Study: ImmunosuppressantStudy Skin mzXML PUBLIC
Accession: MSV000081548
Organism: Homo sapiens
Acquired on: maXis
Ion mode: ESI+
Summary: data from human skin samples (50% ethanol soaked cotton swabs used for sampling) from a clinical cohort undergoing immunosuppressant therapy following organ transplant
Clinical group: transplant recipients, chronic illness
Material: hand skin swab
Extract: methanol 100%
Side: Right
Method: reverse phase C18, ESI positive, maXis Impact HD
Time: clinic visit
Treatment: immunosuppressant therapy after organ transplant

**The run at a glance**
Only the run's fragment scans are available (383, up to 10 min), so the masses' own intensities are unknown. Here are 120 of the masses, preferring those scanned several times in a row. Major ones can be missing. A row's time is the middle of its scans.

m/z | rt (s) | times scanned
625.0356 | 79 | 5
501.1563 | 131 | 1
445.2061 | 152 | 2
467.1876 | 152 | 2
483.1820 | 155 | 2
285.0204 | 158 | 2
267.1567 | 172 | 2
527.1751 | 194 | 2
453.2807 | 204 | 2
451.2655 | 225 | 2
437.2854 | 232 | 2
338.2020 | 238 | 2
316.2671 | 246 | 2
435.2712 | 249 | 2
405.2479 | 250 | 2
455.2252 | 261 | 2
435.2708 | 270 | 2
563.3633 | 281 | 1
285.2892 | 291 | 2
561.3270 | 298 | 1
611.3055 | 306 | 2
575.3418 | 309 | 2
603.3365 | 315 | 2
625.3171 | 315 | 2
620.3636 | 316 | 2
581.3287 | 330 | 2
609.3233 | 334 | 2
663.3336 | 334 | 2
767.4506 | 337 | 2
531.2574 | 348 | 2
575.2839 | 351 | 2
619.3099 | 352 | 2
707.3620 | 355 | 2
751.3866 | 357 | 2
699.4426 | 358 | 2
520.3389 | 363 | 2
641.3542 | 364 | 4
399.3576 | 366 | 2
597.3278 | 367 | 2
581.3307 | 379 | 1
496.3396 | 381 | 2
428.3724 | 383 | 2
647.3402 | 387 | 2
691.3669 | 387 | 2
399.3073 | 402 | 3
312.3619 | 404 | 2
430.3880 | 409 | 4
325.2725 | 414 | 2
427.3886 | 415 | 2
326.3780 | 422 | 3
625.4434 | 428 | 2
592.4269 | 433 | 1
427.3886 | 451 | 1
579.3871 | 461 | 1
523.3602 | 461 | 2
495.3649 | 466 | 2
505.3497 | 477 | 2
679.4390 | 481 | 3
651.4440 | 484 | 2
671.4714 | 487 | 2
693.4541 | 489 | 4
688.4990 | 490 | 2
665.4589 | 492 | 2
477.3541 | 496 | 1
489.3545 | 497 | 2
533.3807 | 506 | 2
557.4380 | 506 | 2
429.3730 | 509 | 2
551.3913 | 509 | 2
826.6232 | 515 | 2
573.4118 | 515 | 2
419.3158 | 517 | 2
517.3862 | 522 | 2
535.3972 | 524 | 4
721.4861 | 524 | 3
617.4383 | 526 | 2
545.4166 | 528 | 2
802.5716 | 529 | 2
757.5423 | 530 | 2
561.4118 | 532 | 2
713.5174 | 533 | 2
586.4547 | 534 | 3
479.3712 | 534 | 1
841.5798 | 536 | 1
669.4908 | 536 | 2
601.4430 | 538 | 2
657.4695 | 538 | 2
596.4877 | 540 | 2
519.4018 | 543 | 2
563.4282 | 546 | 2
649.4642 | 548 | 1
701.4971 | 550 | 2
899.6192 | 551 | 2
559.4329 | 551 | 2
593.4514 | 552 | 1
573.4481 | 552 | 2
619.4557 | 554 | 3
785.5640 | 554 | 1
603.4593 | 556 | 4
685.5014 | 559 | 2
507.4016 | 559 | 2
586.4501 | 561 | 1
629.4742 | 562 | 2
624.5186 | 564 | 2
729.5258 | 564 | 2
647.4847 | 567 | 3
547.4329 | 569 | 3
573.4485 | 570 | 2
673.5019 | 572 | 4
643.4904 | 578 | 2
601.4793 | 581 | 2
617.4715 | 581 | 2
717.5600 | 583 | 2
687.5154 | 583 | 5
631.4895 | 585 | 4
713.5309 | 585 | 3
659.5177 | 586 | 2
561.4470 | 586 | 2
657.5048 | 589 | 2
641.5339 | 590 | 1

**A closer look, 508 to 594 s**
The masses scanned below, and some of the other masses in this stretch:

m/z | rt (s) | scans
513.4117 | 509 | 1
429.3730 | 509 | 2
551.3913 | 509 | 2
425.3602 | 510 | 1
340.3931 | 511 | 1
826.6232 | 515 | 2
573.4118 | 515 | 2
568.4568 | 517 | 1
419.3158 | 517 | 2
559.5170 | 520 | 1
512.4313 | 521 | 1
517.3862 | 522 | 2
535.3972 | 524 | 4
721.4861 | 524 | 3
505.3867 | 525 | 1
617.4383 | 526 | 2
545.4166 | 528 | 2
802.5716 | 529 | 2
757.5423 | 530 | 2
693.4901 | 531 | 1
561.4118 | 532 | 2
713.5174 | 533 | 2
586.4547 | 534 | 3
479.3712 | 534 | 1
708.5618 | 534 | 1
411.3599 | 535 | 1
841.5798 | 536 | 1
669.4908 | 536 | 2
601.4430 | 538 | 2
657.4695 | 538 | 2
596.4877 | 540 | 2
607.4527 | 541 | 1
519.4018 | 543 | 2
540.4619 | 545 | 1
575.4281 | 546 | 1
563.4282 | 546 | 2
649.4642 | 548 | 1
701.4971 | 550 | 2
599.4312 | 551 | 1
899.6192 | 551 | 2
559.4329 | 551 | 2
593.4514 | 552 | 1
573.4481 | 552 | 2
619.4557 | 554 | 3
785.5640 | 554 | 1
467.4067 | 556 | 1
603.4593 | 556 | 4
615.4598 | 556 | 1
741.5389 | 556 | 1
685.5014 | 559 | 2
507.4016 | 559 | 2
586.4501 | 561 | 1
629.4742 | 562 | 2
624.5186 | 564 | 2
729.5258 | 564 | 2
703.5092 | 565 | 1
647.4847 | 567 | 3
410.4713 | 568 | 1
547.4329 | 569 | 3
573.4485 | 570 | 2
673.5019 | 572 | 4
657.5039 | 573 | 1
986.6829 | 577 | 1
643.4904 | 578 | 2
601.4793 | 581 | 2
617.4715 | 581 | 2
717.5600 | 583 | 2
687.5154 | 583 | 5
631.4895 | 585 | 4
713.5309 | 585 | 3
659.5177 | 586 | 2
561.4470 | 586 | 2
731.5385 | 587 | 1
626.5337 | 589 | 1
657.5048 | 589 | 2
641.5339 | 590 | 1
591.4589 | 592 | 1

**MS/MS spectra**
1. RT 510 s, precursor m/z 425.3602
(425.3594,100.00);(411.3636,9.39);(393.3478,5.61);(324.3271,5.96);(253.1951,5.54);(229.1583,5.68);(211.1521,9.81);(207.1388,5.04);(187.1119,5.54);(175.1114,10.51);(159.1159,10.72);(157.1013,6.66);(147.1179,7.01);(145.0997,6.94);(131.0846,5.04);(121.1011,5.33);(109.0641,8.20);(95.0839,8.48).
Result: Best ion formula, uncertain: C24H50NaO4+. Another ion of the same compound would help confirm this.

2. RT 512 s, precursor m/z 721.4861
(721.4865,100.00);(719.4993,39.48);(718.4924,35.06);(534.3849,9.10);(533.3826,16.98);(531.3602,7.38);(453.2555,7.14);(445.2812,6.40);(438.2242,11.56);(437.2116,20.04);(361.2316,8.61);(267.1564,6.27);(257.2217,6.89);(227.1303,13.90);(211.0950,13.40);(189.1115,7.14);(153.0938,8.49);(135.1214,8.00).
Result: No confident match or formula.

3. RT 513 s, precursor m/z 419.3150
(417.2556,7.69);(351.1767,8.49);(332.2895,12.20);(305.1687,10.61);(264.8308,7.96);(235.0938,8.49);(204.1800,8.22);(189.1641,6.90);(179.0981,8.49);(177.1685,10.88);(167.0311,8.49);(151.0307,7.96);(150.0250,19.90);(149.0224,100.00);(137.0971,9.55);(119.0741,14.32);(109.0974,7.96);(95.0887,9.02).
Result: Ion C26H43O4+, likely [M+H]+ of C26H42O4; structure open.
Ranked candidates for C26H42O4 [M+H]+:
- Diisononyl phthalate, CC(C)CCCCCCOC(=O)c1ccccc1C(=O)OCCCCCCC(C)C 0.04
- Octyl decyl phthalate, CCCCCCCCCCOC(=O)c1ccccc1C(=O)OCCCCCCCC 0.04
- Dinonyl phthalate, CCCCCCCCCOC(=O)c1ccccc1C(=O)OCCCCCCCCC 0.03
- other 0.89
Peaks:
- 189.1641 C14H21+
- 149.0224 C8H5O3+
- 137.0971 C9H13O+

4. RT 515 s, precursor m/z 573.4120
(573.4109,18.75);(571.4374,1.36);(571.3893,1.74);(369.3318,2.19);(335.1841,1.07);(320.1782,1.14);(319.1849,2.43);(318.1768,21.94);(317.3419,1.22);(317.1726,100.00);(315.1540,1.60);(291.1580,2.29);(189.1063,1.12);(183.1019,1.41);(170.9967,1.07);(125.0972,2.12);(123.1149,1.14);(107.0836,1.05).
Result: Ion C33H58NaO6+, likely [M+Na]+ of C33H58O6; structure open.
Peaks:
- 573.4109 C33H58NaO6+ precursor
- 317.1726 C17H26NaO4+

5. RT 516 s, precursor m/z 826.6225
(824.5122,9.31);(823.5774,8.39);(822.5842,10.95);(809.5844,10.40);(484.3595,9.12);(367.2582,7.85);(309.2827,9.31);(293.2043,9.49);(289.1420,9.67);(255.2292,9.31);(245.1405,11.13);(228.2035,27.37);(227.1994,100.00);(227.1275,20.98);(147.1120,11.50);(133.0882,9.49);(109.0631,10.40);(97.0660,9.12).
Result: Small ions: 147.1120 C6H15N2O2+.

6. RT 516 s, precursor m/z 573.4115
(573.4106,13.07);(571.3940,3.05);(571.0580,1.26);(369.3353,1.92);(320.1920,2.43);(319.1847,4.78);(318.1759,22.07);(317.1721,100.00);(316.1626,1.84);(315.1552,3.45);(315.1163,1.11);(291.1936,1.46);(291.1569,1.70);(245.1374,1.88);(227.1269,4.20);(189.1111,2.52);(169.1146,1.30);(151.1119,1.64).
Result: Ion C33H58NaO6+, likely [M+Na]+ of C33H58O6; structure open.
Peaks:
- 573.4106 C33H58NaO6+ precursor
- 317.1721 C17H26NaO4+

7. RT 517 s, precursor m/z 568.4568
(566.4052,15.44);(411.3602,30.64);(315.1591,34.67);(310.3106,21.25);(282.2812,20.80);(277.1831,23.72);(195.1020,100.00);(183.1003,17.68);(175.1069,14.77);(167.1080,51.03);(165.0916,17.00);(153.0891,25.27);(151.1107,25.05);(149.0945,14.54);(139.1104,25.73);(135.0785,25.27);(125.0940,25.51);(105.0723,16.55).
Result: Appears at about the same time as scan 4, and the two masses fit one molecule, C33H58O6, as [M+Na]+ there and [M+NH4]+ here. That would make the ion C33H62NO6+.

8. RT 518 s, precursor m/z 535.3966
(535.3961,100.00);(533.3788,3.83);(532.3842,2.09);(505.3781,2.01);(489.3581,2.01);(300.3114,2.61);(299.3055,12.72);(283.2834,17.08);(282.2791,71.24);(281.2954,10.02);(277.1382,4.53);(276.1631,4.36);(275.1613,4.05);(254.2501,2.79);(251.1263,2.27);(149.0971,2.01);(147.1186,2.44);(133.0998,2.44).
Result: Best ion formula, uncertain: C30H56NaO6+. Another ion of the same compound would help confirm this. Much of the strong signal is not assigned to this ion.

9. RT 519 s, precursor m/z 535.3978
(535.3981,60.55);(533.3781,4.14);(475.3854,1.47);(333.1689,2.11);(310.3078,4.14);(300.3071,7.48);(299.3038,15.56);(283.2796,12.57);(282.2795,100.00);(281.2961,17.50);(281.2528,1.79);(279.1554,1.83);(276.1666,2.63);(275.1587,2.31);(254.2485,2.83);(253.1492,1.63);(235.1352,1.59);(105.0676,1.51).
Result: Best ion formula, uncertain: C30H56NaO6+. Another ion of the same compound would help confirm this. Much of the strong signal is not assigned to this ion.

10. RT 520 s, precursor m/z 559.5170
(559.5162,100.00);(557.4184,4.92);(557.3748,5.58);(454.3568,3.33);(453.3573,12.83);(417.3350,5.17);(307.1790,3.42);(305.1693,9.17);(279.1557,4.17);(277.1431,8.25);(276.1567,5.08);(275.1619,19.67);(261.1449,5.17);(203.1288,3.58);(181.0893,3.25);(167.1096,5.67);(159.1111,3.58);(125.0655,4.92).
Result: Ion formula C34H68N2NaO2+; adduct and structure open. Another ion of the same compound would help confirm this.

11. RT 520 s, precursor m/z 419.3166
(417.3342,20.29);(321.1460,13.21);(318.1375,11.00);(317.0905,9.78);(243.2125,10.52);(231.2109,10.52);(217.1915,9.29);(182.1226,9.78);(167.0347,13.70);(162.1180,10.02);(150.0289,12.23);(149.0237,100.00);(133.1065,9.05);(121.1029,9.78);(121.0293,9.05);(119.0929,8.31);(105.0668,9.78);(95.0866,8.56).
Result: Ion C26H43O4+, likely [M+H]+ of C26H42O4; structure open. Likely class: Benzene and substituted derivatives.
Peaks:
- 231.2109 C17H27+ (C9H16O4 lost)
- 167.0347 C8H7O4+
- 149.0237 C8H5O3+
- 121.0293 C7H5O2+
- 95.0866 C7H11+

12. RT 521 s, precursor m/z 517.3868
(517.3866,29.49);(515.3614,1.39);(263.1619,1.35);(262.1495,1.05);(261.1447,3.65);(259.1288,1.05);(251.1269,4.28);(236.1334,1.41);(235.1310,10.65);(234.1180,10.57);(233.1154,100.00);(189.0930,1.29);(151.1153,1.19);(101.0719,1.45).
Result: Ion C30H54NaO5+, likely [M+Na]+ of C30H54O5; structure open.
Peaks:
- 517.3866 C30H54NaO5+ precursor
- 235.1310 C12H20NaO3+
- 233.1154 C12H18NaO3+

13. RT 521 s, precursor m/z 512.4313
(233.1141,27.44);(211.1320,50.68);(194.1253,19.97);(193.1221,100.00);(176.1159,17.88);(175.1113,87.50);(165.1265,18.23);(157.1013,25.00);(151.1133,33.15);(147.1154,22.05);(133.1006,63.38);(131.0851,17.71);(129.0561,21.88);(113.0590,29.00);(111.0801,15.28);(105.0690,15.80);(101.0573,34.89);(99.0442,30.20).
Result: Elutes with scan 12, and the two masses fit one molecule, C30H54O5, as [M+Na]+ there and [M+NH4]+ here. The ion is then C30H58NO5+.
Peaks:
- 211.1320 C12H19O3+
- 193.1221 C12H17O2+
- 175.1113 C12H15O+
- 165.1265 C11H17O+
- 157.1013 C12H13+
- 133.1006 C10H13+
- 131.0851 C10H11+
- 113.0590 C6H9O2+
- 111.0801 C7H11O+
- 105.0690 C8H9+
- 99.0442 C5H7O2+

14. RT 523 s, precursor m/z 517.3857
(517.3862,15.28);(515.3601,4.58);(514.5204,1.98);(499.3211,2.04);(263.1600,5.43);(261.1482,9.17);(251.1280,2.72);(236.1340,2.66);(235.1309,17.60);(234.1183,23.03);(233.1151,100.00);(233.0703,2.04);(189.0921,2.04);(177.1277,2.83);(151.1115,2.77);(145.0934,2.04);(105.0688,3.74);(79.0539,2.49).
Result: Ion C30H54NaO5+, likely [M+Na]+ of C30H54O5; structure open.
Peaks:
- 517.3862 C30H54NaO5+ precursor
- 261.1482 C16H21O3+
- 235.1309 C12H20NaO3+
- 233.1151 C12H18NaO3+

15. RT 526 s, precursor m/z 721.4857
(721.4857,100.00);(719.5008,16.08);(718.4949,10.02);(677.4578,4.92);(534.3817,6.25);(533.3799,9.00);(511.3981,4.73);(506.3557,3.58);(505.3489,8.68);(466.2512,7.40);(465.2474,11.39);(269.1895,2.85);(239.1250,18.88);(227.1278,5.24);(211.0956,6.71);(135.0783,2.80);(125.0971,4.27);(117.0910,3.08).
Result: Small ions: 125.0971 C8H13O+.

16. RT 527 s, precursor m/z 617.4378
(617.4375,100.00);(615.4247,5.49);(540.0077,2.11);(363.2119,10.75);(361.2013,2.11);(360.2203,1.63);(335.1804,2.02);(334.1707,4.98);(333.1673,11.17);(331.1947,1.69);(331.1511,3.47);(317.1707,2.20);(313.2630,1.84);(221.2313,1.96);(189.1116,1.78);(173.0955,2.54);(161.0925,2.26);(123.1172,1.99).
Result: Small ions: 123.1172 C9H15+.

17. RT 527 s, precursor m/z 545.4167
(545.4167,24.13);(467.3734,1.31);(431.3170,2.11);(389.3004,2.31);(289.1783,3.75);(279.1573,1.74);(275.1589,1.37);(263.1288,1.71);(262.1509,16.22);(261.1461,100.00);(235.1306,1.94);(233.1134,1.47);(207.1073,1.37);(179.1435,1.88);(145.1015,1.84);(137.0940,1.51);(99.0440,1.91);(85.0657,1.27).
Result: Ion C32H58NaO5+, likely [M+Na]+ of C32H58O5; structure open.
Ranked candidates for C32H58O5 [M+Na]+:
- CCCCCCCCCCCCCCCCCC(=O)OC1CCC(C)C23OC(C)C(CC(O)C12C)C3O (in silico) 0.04
- CCCCCCCCCCCCCCCCCC(=O)OC1CCC(O)C2CC(=O)OC(C)CCCCC12 (in silico) 0.03
- CCCCCCCCCCCCCCCCCOC1OC2OC3(C)CCC4C(C)CCC(C1C)C24OO3 (in silico) 0.03
- other 0.90
Peaks:
- 545.4167 C32H58NaO5+ precursor
- 261.1461 C14H22NaO3+

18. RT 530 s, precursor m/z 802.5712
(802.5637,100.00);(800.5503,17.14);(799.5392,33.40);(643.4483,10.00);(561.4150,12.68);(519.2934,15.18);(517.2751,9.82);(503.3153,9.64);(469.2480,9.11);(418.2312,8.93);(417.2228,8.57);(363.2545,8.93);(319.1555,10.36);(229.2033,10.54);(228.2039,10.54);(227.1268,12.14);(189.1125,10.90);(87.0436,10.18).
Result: Best ion formula, uncertain: C42H82NaO12+. The selected precursor is its M+1 isotope peak.

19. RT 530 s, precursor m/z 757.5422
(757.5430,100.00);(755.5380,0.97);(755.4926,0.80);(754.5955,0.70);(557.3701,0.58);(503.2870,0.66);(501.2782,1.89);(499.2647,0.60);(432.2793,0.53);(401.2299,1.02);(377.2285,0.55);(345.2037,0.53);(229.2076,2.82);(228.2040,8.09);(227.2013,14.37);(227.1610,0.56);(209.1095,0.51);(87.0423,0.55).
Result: Ion C40H78NaO11+, likely [M+Na]+ of C40H78O11; structure open. Another ion of the same compound would help confirm this.
Peaks:
- 227.2013 C14H27O2+

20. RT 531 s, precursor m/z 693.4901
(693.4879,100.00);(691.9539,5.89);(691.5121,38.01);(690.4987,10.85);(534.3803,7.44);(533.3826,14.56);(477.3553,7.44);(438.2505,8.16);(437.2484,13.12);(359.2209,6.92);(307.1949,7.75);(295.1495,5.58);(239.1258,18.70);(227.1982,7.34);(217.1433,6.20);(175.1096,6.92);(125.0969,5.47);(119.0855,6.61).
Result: Small ions: 125.0969 C8H13O+, 119.0855 C9H11+.

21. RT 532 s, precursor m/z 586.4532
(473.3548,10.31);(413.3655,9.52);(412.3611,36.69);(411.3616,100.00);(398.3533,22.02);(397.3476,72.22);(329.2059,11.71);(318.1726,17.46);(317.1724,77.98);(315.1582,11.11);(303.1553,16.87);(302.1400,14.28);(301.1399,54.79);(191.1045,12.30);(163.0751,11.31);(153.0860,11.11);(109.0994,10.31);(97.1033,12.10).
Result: Best ion formula, uncertain: C29H64NO10+. This spectrum alone may not be enough to confirm it. Much of the strong signal is not assigned to this ion.

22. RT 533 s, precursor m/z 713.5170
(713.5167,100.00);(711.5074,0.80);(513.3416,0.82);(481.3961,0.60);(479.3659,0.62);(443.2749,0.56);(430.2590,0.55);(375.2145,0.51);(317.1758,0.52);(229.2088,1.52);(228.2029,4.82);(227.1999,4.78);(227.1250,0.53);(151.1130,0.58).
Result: Best ion formula, uncertain: C38H74NaO10+. Another ion of the same compound would help confirm this.

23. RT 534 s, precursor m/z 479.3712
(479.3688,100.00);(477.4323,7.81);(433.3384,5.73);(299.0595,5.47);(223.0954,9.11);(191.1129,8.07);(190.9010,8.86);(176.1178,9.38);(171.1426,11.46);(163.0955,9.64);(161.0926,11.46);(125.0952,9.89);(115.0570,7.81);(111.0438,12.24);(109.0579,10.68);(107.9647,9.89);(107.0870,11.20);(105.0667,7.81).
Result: Best ion formula, uncertain: C27H52NaO5+. Another ion of the same compound would help confirm this.

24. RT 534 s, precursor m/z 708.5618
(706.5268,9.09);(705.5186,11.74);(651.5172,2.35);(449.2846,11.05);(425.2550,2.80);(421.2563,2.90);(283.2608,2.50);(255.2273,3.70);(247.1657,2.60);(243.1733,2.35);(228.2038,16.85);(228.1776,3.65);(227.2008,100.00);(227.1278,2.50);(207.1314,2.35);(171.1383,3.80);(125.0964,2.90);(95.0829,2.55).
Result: Ion C38H78NO10+, likely [M+NH4]+ of C38H74O10; structure open.
Ranked candidates for C38H74O10 [M+NH4]+:
- CCCCCCCCCCCC(=O)OCCOCCOCCOCCOCCOCCOCCOC(=O)CCCCCCCCCCC 0.10
- other 0.90
Peaks:
- 227.2008 C14H27O2+

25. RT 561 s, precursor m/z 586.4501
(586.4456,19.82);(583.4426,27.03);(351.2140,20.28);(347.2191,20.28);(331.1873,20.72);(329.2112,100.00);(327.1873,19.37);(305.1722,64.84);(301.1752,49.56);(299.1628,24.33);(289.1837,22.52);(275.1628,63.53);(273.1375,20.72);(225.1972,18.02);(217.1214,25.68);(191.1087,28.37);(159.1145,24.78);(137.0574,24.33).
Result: No annotation.

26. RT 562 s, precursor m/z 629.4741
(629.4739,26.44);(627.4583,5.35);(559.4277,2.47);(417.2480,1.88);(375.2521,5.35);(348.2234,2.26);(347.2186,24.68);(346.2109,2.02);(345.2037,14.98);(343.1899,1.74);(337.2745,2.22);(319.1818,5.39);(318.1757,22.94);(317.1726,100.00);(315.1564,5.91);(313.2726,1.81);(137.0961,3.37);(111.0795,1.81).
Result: Best ion formula, uncertain: C37H66NaO6+. Another ion of the same compound would help confirm this.
Peaks:
- 629.4739 C37H66NaO6+ precursor
- 347.2186 C19H32NaO4+
- 345.2037 C19H30NaO4+
- 317.1726 C17H26NaO4+
- 315.1564 C17H24NaO4+

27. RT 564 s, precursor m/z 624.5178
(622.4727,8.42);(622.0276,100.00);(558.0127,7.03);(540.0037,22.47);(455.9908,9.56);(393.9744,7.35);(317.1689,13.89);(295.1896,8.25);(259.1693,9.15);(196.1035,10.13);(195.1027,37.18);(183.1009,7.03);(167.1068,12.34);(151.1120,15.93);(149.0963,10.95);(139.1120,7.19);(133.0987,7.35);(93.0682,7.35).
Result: Best ion formula, uncertain: C37H70NO6+. This scan alone may not settle the call. Much of the strong signal is not assigned to this ion.

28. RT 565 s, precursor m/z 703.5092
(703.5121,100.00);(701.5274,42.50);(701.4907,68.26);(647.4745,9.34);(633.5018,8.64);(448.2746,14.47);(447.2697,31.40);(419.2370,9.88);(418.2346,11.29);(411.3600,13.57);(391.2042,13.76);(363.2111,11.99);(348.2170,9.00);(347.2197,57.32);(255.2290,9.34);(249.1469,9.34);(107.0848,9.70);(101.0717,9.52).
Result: Small ions: 107.0848 C8H11+, 101.0717 C4H9N2O+.

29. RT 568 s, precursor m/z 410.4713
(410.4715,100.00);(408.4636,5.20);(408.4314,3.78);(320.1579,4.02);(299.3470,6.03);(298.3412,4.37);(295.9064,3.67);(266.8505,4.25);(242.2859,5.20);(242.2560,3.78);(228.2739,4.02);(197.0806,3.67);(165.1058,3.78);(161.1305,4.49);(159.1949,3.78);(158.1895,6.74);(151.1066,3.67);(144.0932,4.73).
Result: Best ion formula, uncertain: C28H60N+.

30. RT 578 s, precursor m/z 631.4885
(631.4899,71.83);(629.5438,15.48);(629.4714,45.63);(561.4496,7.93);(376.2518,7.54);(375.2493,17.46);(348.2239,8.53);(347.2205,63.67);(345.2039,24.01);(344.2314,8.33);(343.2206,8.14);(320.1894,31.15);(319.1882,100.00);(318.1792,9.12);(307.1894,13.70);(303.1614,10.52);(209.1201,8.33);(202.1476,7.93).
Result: Ranked ion formulas (unconfirmed): C34H67N2O8+ 0.19.

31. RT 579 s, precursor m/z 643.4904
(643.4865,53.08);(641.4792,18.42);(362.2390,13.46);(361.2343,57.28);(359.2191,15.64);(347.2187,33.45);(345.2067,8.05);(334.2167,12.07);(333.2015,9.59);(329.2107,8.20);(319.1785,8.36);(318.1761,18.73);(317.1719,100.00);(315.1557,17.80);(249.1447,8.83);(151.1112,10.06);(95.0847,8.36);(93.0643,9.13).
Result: No annotation.

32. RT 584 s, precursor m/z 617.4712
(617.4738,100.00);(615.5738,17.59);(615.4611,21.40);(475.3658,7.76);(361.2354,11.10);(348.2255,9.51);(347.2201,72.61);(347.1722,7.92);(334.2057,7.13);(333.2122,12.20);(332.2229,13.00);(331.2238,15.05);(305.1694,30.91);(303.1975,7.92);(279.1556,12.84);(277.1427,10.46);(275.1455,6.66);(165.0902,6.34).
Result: Not annotated.

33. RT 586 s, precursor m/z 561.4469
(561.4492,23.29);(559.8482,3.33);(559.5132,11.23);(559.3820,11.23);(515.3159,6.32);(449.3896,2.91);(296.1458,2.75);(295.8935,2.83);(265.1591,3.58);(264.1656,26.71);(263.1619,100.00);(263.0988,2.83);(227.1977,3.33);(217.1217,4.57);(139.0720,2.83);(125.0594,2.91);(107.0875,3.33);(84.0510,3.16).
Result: Best ion formula, uncertain: C35H61O5+. This scan alone may not settle the call.

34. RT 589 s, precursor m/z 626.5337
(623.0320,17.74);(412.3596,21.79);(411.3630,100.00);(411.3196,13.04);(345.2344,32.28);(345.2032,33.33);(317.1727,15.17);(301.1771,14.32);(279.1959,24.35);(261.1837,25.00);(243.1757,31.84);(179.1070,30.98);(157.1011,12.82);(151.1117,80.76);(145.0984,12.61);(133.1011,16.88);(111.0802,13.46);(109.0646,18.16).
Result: Small ions: 157.1011 C12H13+, 133.1011 C10H13+.

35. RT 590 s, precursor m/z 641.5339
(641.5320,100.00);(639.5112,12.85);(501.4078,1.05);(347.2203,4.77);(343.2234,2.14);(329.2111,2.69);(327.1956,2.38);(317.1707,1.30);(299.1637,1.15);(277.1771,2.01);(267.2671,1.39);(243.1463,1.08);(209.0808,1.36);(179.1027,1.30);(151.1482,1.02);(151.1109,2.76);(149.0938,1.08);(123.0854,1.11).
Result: Best ion formula, uncertain: C38H73O7+. This scan alone may not settle the call.

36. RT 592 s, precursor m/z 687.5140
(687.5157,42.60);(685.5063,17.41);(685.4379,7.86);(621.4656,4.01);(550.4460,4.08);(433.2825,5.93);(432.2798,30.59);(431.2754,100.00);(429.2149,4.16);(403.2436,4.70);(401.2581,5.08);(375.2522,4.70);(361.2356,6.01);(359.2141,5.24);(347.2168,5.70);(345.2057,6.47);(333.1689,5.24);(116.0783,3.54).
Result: Best ion formula, uncertain: C42H71O7+. This scan alone may not settle the call.

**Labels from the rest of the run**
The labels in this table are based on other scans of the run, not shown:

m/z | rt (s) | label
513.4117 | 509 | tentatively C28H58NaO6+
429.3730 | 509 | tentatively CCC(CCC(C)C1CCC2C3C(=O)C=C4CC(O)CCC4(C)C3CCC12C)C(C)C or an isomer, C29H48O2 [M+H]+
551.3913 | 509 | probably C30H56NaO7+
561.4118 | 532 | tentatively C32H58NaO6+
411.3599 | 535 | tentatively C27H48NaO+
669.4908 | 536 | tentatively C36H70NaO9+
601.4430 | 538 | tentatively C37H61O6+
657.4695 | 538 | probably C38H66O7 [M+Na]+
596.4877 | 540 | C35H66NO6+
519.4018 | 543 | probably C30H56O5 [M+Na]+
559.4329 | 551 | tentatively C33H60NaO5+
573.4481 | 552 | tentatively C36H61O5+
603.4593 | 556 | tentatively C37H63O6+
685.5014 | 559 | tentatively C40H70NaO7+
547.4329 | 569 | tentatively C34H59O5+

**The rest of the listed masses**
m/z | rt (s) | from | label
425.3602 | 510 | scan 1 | tentatively C24H50NaO4+
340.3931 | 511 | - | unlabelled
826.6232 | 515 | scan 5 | unlabelled
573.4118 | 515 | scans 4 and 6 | probably C33H58O6 [M+Na]+
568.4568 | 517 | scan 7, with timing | probably [M+NH4]+ of the molecule that gives 573.4118 (C33H58O6)
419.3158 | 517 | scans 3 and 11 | probably C26H42O4 [M+H]+
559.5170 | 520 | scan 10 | probably C34H68N2NaO2+
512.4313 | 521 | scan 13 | probably C30H54O5 [M+NH4]+
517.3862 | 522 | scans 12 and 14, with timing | probably [M+Na]+ of the molecule that gives 512.4313 (C30H54O5)
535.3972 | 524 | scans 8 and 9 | tentatively C30H56NaO6+ (the spectrum may be mixed)
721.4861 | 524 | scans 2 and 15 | unlabelled
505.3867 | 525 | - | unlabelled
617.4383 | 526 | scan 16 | unlabelled
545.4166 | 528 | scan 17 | probably C32H58O5 [M+Na]+
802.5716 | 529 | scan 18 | perhaps an isotope peak of C42H82NaO12+
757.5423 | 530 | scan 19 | probably C40H78O11 [M+Na]+
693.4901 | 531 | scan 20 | unlabelled
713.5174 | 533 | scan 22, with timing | probably [M+Na]+ of the molecule that gives 708.5618 (C38H74O10)
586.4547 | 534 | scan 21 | tentatively C29H64NO10+ (the spectrum may be mixed)
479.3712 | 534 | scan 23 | tentatively C27H52NaO5+
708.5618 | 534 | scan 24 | probably C38H74O10 [M+NH4]+
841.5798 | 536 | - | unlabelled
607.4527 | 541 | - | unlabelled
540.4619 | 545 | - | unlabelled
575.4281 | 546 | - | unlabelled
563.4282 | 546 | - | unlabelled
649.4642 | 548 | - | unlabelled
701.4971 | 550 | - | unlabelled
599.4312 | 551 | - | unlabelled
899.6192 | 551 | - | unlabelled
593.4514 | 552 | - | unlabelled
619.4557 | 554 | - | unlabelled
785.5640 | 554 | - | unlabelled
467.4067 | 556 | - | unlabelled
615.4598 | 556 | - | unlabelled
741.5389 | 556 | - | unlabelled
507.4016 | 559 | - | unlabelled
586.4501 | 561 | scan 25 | unlabelled
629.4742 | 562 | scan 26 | tentatively C37H66NaO6+
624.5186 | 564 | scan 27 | tentatively C37H70NO6+ (the spectrum may be mixed)
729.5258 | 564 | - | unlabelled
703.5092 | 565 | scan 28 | unlabelled
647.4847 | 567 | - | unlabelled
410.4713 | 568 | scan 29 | tentatively C28H60N+
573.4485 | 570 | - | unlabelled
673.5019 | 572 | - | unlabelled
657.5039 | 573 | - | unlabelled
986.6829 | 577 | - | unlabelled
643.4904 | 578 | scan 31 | unlabelled
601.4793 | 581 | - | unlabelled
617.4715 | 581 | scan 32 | unlabelled
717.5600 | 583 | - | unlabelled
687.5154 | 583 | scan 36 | tentatively C42H71O7+
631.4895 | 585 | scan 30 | unlabelled
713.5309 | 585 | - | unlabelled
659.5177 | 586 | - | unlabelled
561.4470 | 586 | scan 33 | tentatively C35H61O5+
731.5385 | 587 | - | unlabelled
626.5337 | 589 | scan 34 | unlabelled
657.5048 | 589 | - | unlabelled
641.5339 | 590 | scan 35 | tentatively C38H73O7+
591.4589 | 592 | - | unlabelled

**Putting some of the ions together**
- At 515 s, 2 masses probably come from one molecule, C33H58O6: 573.4118 [M+Na]+ and 568.4568 [M+NH4]+.
- At 521 s, 2 masses probably come from one molecule, C30H54O5: 512.4313 [M+NH4]+ and 517.3862 [M+Na]+.
- At 534 s, 2 masses probably come from one molecule, C38H74O10: 708.5618 [M+NH4]+ and 713.5174 [M+Na]+.